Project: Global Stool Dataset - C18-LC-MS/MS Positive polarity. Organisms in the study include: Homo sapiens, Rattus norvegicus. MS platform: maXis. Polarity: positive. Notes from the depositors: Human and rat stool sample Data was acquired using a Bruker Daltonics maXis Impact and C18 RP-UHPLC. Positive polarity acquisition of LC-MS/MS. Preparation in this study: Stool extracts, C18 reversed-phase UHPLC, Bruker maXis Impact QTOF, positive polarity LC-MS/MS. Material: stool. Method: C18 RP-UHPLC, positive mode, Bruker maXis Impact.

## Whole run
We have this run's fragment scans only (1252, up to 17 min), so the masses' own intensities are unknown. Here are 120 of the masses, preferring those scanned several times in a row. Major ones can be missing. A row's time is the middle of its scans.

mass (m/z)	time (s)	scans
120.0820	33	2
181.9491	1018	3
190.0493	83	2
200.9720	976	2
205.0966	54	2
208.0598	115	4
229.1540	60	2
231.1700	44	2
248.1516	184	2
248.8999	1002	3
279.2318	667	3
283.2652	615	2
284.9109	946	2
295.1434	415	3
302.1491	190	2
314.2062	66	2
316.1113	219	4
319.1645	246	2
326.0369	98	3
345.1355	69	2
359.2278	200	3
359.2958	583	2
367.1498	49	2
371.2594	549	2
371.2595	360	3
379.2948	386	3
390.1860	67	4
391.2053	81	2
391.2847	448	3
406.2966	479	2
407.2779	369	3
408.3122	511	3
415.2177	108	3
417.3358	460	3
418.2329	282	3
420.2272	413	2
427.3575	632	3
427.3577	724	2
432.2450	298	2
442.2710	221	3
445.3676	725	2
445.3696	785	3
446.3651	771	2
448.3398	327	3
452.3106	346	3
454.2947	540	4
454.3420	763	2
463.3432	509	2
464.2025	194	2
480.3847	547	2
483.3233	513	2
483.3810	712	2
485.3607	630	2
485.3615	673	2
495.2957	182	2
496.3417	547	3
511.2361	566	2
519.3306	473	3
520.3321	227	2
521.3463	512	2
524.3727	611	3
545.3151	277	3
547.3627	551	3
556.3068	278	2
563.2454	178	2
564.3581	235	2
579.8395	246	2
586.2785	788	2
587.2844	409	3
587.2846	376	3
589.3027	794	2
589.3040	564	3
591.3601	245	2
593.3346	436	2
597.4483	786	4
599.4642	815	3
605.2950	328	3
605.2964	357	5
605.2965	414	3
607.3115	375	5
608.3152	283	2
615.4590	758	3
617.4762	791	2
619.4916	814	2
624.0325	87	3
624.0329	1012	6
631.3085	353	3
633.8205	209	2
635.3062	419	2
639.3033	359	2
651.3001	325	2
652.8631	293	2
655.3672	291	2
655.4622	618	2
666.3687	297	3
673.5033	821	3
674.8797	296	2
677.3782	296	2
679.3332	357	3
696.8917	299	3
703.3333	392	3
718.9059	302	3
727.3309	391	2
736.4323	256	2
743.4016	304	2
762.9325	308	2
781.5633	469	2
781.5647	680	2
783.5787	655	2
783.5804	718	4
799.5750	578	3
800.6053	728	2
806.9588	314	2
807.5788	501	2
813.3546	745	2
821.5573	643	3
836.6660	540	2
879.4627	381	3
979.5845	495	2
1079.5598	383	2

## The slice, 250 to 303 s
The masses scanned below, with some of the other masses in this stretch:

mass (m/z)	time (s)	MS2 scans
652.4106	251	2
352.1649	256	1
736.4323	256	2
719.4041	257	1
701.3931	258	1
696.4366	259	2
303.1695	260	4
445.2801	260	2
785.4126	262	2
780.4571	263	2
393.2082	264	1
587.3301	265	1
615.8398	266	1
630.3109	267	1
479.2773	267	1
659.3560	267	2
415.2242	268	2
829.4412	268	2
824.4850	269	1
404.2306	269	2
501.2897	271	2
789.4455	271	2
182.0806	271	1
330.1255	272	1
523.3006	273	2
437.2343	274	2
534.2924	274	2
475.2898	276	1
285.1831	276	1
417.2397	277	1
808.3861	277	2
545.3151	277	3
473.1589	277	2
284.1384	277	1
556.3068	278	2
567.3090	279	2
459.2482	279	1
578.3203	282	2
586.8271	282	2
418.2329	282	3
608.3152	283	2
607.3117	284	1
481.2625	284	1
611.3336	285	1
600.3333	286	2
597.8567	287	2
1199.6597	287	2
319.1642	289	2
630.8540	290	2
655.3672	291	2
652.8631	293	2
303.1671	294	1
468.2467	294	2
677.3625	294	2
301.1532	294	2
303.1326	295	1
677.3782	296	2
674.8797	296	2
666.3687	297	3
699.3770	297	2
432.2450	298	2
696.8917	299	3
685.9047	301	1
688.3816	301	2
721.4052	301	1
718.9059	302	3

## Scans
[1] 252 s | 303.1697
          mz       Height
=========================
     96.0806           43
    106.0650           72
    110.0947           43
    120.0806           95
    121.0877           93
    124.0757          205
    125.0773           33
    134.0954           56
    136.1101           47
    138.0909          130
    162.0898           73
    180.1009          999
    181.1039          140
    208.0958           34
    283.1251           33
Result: Ion formula probably C17H23N2O3+. A better scan would help confirm this. Confidence 0.77.
Assigned peaks:
  180.1009 C10H14NO2+
  162.0898 C10H12NO+
  138.0909 C8H12NO+
  136.1101 C9H14N+
  134.0954 C9H12N+
  124.0757 C7H10NO+
  120.0806 C8H10N+
  110.0947 C7H12N+
  106.0650 C7H8N+
  96.0806 C6H10N+

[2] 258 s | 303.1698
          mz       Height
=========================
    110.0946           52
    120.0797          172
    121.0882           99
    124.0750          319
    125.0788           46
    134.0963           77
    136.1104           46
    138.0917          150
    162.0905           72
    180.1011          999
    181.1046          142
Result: Ion formula probably C17H23N2O3+. A better scan would help confirm this. Confidence 0.74.
Assigned peaks:
  180.1011 C10H14NO2+
  162.0905 C10H12NO+
  138.0917 C8H12NO+
  136.1104 C9H14N+
  134.0963 C9H12N+
  124.0750 C7H10NO+
  120.0797 C8H10N+
  110.0946 C7H12N+

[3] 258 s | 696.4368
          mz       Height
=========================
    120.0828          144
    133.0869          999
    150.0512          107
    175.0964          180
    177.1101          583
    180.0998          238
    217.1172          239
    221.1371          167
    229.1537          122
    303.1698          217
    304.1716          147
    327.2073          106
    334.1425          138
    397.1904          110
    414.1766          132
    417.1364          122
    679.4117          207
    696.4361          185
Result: Ion formula probably C30H66NO16+. Confidence 0.66.
Assigned peaks:
  696.4361 C30H66NO16+ precursor
  679.4117 C30H63O16+
  334.1425 C21H20NO3+
  327.2073 C25H27+
  221.1371 C10H21O5+
  180.0998 C10H14NO2+
  177.1101 C8H17O4+
  175.0964 C8H15O4+
  133.0869 C6H13O3+

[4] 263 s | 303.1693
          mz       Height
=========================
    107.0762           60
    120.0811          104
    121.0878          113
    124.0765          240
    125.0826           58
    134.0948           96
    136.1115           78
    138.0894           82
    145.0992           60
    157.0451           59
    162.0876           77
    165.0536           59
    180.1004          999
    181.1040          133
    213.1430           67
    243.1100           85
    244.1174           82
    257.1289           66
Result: Likely formula C17H22N2O3 ([M+H]+, ion C17H23N2O3+). A better scan would help confirm this. Confidence 0.70.
Assigned peaks:
  257.1289 C15H17N2O2+
  243.1100 C14H15N2O2+
  180.1004 C10H14NO2+
  165.0536 C9H9O3+
  145.0992 C11H13+
  138.0894 C8H12NO+
  136.1115 C9H14N+
  134.0948 C9H12N+
  124.0765 C7H10NO+
  120.0811 C8H10N+

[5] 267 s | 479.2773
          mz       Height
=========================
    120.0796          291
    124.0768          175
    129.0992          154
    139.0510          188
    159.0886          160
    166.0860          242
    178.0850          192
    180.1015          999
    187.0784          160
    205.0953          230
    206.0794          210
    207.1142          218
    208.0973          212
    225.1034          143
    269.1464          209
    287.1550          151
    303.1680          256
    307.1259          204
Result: No confident match or formula.

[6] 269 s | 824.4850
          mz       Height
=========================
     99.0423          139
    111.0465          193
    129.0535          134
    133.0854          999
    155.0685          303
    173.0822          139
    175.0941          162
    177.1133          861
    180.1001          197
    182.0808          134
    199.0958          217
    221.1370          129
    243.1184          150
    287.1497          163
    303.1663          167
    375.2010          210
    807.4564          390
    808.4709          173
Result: Ion formula probably C36H74NO19+. Confidence 0.50.
Assigned peaks:
  807.4564 C36H71O19+
  375.2010 C18H31O8+
  287.1497 C14H23O6+
  243.1184 C19H15+
  221.1370 C10H21O5+
  199.0958 C10H15O4+
  182.0808 C9H12NO3+
  180.1001 C10H14NO2+
  177.1133 C8H17O4+
  175.0941 C8H15O4+
  173.0822 C8H13O4+
  155.0685 C8H11O3+
  133.0854 C6H13O3+
  129.0535 C6H9O3+
  99.0423 C5H7O2+

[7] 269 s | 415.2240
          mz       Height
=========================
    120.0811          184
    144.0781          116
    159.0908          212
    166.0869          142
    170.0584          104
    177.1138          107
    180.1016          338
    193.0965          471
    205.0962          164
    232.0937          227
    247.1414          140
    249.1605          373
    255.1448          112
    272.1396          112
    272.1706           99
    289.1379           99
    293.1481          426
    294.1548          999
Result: Formula candidates: C23H31N2O5+, score 0.42.

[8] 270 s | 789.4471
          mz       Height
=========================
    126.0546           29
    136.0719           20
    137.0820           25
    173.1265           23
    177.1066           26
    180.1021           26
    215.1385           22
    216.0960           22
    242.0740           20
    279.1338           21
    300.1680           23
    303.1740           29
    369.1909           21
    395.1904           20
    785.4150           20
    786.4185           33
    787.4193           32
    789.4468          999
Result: Ion formula probably C38H61N8O10+. A better scan would help confirm this. Confidence 0.52.
Assigned peaks:
  789.4468 C38H61N8O10+ precursor
  215.1385 C10H19N2O3+
  180.1021 C10H14NO2+
  136.0719 C3H10N3O3+
  126.0546 C6H8NO2+

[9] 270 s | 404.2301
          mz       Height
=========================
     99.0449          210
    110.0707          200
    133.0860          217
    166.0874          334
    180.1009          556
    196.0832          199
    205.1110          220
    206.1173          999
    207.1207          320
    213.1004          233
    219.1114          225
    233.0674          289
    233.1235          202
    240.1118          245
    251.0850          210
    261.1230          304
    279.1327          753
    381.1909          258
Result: Formula candidates: C19H34NO8+, score 0.36.

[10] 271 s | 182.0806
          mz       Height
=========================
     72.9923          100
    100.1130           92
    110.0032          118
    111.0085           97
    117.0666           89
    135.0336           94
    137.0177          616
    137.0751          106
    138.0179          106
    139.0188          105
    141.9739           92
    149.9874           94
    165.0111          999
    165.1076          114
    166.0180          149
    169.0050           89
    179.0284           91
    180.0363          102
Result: Ion formula probably C9H12NO3+. A better scan would help confirm this. Much of the strong signal is not assigned to this ion.

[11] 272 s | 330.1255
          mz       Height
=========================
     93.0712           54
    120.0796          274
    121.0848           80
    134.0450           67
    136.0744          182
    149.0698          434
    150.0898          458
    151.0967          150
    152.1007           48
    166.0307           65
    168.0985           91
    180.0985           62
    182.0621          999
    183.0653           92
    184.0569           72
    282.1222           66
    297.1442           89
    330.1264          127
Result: C17H19N3O2S, [M+H]+: Ufiprazole or an isomer (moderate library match). COc1ccc2[nH]c(SCc3ncc(C)c(OC)c3C)nc2c1. Class: Organoheterocyclic compounds / Benzimidazoles.
Assigned peaks:
  330.1264 C17H20N3O2S+ precursor
  282.1222 C16H16N3O2+
  182.0621 C9H12NOS+
  166.0307 C8H8NOS+
  150.0898 C9H12NO+
  149.0698 C8H9N2O+
  136.0744 C8H10NO+
  120.0796 C8H10N+
  93.0712 C7H9+

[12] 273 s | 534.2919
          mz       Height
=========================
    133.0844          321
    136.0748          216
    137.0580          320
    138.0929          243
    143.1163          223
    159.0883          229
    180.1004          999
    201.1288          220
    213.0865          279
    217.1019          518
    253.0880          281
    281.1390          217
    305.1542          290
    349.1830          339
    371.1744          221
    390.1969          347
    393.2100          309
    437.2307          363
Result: Low-mass fragments fit 138.0929 C8H12NO+.

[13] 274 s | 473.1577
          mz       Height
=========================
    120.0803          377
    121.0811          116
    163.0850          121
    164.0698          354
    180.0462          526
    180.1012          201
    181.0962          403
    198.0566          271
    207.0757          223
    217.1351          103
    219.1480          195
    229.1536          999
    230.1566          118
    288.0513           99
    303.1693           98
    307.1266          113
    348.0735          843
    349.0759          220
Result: Formula candidates: C23H25N2O9+, score 0.14.

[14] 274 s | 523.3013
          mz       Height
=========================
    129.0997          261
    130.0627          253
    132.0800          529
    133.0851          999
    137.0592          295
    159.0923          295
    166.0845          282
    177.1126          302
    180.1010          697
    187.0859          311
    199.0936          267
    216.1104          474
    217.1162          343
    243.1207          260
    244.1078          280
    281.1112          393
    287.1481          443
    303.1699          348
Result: Not annotated.

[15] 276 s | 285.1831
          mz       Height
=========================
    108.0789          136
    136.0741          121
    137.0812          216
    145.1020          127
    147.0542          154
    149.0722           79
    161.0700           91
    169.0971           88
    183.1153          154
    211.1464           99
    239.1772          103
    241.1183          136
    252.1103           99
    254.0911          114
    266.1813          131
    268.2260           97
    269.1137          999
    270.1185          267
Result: Ion formula probably C19H25O2+. A better scan would help confirm this.

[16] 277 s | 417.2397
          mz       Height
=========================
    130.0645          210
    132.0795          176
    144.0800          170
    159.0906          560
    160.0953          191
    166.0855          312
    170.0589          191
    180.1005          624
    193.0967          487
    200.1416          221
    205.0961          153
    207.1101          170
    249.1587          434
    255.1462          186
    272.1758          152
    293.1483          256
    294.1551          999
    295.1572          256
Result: Formula candidates: C23H33N2O5+, score 0.16.

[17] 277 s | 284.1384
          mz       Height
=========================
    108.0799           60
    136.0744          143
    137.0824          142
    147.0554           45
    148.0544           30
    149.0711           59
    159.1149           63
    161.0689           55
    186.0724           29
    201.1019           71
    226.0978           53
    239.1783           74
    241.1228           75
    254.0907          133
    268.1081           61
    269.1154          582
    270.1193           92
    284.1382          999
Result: Likely formula C16H17N3O2 ([M+H]+, ion C16H18N3O2+). Confidence 0.85.
Structure candidates for C16H17N3O2 [M+H]+, most likely first:
  COc1ccc(N(C)c2nc(C)nc3oc(C)cc23)cc1 0.36
  COc1ccc2nc(Cc3[nH]cc(C)c(=O)c3C)[nH]c2c1 0.14
  COc1ccc2c(c1)N1C=C3C(C)C(=O)C(C)=CN3C1N2 0.04
  COc1ccc2nc(-n3cc(C)c(=O)c(C)c3C)[nH]c2c1 0.03
  not listed 0.43
Assigned peaks:
  284.1382 C16H18N3O2+ precursor
  268.1081 C15H14N3O2+
  254.0907 C14H12N3O2+
  226.0978 C13H12N3O+
  201.1019 C12H13N2O+
  161.0689 C9H9N2O+
  159.1149 C12H15+
  149.0711 C8H9N2O+
  147.0554 C8H7N2O+
  136.0744 C8H10NO+
  108.0799 C7H10N+

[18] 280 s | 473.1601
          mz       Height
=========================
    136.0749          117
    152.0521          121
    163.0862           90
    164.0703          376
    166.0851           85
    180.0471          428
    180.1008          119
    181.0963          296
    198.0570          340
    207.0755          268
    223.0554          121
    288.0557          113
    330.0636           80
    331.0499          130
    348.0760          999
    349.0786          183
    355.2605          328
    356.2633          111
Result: Ion formula probably C26H26NaO7+. Another ion of the same compound would help confirm this. Much of the strong signal is not assigned to this ion.

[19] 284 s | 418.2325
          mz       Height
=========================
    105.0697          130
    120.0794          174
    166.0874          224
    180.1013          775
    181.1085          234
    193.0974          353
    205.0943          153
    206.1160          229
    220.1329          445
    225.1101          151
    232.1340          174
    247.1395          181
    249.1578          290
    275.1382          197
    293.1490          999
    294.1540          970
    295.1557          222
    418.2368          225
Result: Ion formula probably C22H32N3O5+. Confidence 0.53.
Assigned peaks:
  418.2368 C22H32N3O5+ precursor
  293.1490 C15H21N2O4+
  275.1382 C15H19N2O3+
  249.1578 C14H21N2O2+
  232.1340 C14H18NO2+
  225.1101 C12H17O4+
  220.1329 C13H18NO2+
  206.1160 C12H16NO2+
  193.0974 C10H13N2O2+
  181.1085 C7H17O5+
  180.1013 C10H14NO2+
  166.0874 C9H12NO2+
  120.0794 C8H10N+
  105.0697 C8H9+

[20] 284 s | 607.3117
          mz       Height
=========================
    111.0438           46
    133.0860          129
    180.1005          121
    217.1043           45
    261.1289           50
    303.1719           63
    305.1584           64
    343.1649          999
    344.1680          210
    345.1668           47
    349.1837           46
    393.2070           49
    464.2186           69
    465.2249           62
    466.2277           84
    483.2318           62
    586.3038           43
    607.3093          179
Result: Ion formula probably C33H43N4O7+. A better scan would help confirm this. Confidence 0.82.
Assigned peaks:
  607.3093 C33H43N4O7+ precursor
  466.2277 C26H32N3O5+
  465.2249 C28H33O6+
  393.2070 C25H29O4+
  261.1289 C19H17O+
  180.1005 C10H14NO2+
  111.0438 C6H7O2+

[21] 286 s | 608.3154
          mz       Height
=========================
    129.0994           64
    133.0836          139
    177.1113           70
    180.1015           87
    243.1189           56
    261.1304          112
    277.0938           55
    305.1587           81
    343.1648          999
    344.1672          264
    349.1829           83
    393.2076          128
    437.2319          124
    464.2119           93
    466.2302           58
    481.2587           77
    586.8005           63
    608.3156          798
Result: Ion formula probably C33H43N4O7+. What was isolated is the M+1 isotope of that ion. Confidence 0.58.

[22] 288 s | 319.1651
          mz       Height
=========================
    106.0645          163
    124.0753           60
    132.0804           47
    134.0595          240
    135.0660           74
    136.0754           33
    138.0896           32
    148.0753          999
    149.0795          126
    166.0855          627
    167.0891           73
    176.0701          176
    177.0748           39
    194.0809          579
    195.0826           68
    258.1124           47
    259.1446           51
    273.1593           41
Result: Likely formula C17H22N2O4 ([M+H]+, ion C17H23N2O4+). Confidence 0.88.
Assigned peaks:
  273.1593 C16H21N2O2+
  259.1446 C15H19N2O2+
  258.1124 C15H16NO3+
  194.0809 C10H12NO3+
  176.0701 C10H10NO2+
  166.0855 C9H12NO2+
  148.0753 C9H10NO+
  135.0660 C5H11O4+
  134.0595 C8H8NO+
  132.0804 C9H10N+
  124.0753 C7H10NO+
  106.0645 C7H8N+

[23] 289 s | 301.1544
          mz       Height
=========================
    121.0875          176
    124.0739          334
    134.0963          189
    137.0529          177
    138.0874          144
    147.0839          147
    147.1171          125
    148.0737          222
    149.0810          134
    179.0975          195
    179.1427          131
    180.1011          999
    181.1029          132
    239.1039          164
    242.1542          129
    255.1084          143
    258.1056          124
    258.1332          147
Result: Likely formula C17H20N2O3 ([M+H]+, ion C17H21N2O3+). A better scan would help confirm this. Confidence 0.75.
Assigned peaks:
  242.1542 C16H20NO+
  239.1039 C16H15O2+
  180.1011 C10H14NO2+
  148.0737 C9H10NO+
  147.1171 C11H15+
  134.0963 C9H12N+
  124.0739 C7H10NO+
  121.0875 C5H13O3+

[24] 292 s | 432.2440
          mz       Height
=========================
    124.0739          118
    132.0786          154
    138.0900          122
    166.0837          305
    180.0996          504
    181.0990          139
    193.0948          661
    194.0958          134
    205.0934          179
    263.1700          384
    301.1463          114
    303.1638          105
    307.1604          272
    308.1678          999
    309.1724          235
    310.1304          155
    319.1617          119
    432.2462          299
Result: Formula candidates: C21H38NO6S+, score 0.17.

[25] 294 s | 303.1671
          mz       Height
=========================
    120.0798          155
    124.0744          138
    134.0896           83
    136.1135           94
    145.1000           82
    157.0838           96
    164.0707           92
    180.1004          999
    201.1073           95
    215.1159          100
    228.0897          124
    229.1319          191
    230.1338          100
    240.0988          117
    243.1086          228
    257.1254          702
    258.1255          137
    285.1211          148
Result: Precursor loses C2H6O to 257.1254. Low-mass fragments fit 136.1135 C9H14N+.

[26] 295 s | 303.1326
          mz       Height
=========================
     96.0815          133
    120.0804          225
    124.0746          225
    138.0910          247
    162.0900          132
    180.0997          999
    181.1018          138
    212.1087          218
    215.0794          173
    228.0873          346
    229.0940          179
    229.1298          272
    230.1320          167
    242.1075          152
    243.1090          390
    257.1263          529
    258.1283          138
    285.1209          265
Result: Likely formula C16H18N2O4 ([M+H]+, ion C16H19N2O4+). Confidence 0.94.
Assigned peaks:
  285.1209 C16H17N2O3+
  257.1263 C15H17N2O2+
  215.0794 C12H11N2O2+
  212.1087 C14H14NO+
  180.0997 C10H14NO2+
  162.0900 C10H12NO+
  138.0910 C8H12NO+
  124.0746 C7H10NO+
  120.0804 C8H10N+
  96.0815 C6H10N+

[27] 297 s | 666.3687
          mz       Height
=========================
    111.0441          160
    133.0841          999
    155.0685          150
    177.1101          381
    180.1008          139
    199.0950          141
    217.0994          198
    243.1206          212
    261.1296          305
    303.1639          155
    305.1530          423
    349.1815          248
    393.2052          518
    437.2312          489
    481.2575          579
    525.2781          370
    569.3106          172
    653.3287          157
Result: Formula candidates: C38H52NO9+, score 0.09.

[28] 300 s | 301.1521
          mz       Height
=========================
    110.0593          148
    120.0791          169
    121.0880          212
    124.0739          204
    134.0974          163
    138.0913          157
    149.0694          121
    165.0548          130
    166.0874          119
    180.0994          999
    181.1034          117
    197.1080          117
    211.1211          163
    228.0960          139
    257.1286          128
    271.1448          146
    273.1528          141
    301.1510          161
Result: Likely formula C17H20N2O3 ([M+H]+, ion C17H21N2O3+). A better scan would help confirm this. Confidence 0.73.
Assigned peaks:
  301.1510 C17H21N2O3+ precursor
  271.1448 C16H19N2O2+
  257.1286 C15H17N2O2+
  211.1211 C14H15N2+
  197.1080 C13H13N2+
  166.0874 C9H12NO2+
  165.0548 C9H9O3+
  149.0694 C8H9N2O+
  138.0913 C8H12NO+
  134.0974 C9H12N+
  124.0739 C7H10NO+
  120.0791 C8H10N+
  110.0593 C6H8NO+

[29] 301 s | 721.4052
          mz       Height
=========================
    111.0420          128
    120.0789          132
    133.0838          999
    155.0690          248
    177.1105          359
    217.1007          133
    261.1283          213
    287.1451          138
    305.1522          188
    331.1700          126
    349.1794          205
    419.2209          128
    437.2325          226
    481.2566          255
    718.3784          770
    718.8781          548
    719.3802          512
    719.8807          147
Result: Ion formula probably C43H53N4O6+. A better scan would help confirm this. Confidence 0.69.
Assigned peaks:
  349.1794 C23H25O3+
  331.1700 C23H23O2+
  261.1283 C19H17O+
  217.1007 C17H13+
  155.0690 C8H11O3+
  120.0789 C8H10N+

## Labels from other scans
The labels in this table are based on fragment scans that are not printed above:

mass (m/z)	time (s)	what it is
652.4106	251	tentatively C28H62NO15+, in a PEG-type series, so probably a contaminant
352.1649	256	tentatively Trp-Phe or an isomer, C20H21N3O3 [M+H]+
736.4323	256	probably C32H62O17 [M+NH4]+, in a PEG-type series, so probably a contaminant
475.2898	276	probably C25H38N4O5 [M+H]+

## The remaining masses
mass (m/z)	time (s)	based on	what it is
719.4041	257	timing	probably [M+H]+ of the molecule that gives 736.4323 (C32H62O17), in a PEG-type series, so probably a contaminant
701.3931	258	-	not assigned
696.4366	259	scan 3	tentatively C30H66NO16+, in a PEG-type series, so probably a contaminant
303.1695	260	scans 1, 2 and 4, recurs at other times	probably C17H22N2O3 [M+H]+ (perhaps background, or a peak's tail)
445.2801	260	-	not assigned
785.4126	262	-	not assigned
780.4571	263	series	likely an ethoxylated polymer, one of a series with steps of C2H4O
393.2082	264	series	likely an ethoxylated polymer, one of a series with steps of C2H4O
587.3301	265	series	likely an ethoxylated polymer, one of a series with steps of C2H4O
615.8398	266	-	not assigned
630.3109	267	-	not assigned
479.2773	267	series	likely an ethoxylated polymer, one of a series with steps of C2H4O
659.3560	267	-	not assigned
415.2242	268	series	likely an ethoxylated polymer, one of a series with steps of C2H4O
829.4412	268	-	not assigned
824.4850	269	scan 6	tentatively C36H74NO19+, in a PEG-type series, so probably a contaminant
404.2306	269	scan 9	not assigned
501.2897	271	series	likely an ethoxylated polymer, one of a series with steps of C2H4O
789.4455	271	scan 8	tentatively C38H61N8O10+
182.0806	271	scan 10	tentatively C9H12NO3+ (the spectrum may be mixed)
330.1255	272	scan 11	tentatively Ufiprazole or an isomer, C17H19N3O2S [M+H]+
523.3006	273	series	likely an ethoxylated polymer, one of a series with steps of C2H4O
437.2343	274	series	likely an ethoxylated polymer, one of a series with steps of C2H4O
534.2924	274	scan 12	not assigned
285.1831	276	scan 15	tentatively C19H25O2+
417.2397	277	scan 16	not assigned
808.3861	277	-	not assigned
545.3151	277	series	likely an ethoxylated polymer, one of a series with steps of C2H4O
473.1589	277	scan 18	tentatively C26H26NaO7+ (the spectrum may be mixed)
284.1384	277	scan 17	probably C16H17N3O2 [M+H]+
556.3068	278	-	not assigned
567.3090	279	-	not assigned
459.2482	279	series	likely an ethoxylated polymer, one of a series with steps of C2H4O
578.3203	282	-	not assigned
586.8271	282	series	likely an ethoxylated polymer, one of a series with steps of C2H4O
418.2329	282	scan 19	tentatively C22H32N3O5+
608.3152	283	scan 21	perhaps an isotope peak of C33H43N4O7+
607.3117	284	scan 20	tentatively C33H43N4O7+
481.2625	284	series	likely an ethoxylated polymer, one of a series with steps of C2H4O
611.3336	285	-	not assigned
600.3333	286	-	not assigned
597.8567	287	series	likely an ethoxylated polymer, one of a series with steps of C2H4O
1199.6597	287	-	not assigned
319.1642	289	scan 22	probably C17H22N2O4 [M+H]+
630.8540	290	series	likely an ethoxylated polymer, one of a series with steps of C2H4O
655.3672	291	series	likely an ethoxylated polymer, one of a series with steps of C2H4O
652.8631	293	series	likely an ethoxylated polymer, one of a series with steps of C2H4O
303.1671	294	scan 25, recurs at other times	not assigned (perhaps background, or a peak's tail)
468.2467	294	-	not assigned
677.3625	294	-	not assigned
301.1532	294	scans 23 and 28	probably C17H20N2O3 [M+H]+
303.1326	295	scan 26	probably C16H18N2O4 [M+H]+
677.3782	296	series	likely an ethoxylated polymer, one of a series with steps of C2H4O
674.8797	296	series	likely an ethoxylated polymer, one of a series with steps of C2H4O
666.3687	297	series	likely an ethoxylated polymer, one of a series with steps of C2H4O
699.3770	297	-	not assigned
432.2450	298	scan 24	not assigned
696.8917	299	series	likely an ethoxylated polymer, one of a series with steps of C2H4O
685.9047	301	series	likely an ethoxylated polymer, one of a series with steps of C2H4O
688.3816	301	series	likely an ethoxylated polymer, one of a series with steps of C2H4O
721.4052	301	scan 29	tentatively C43H53N4O6+
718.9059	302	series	likely an ethoxylated polymer, one of a series with steps of C2H4O

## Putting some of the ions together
- At 256 s, 2 masses probably come from one molecule, C32H62O17, in a PEG-type series, so probably a contaminant: 736.4323 [M+NH4]+ and 719.4041 [M+H]+.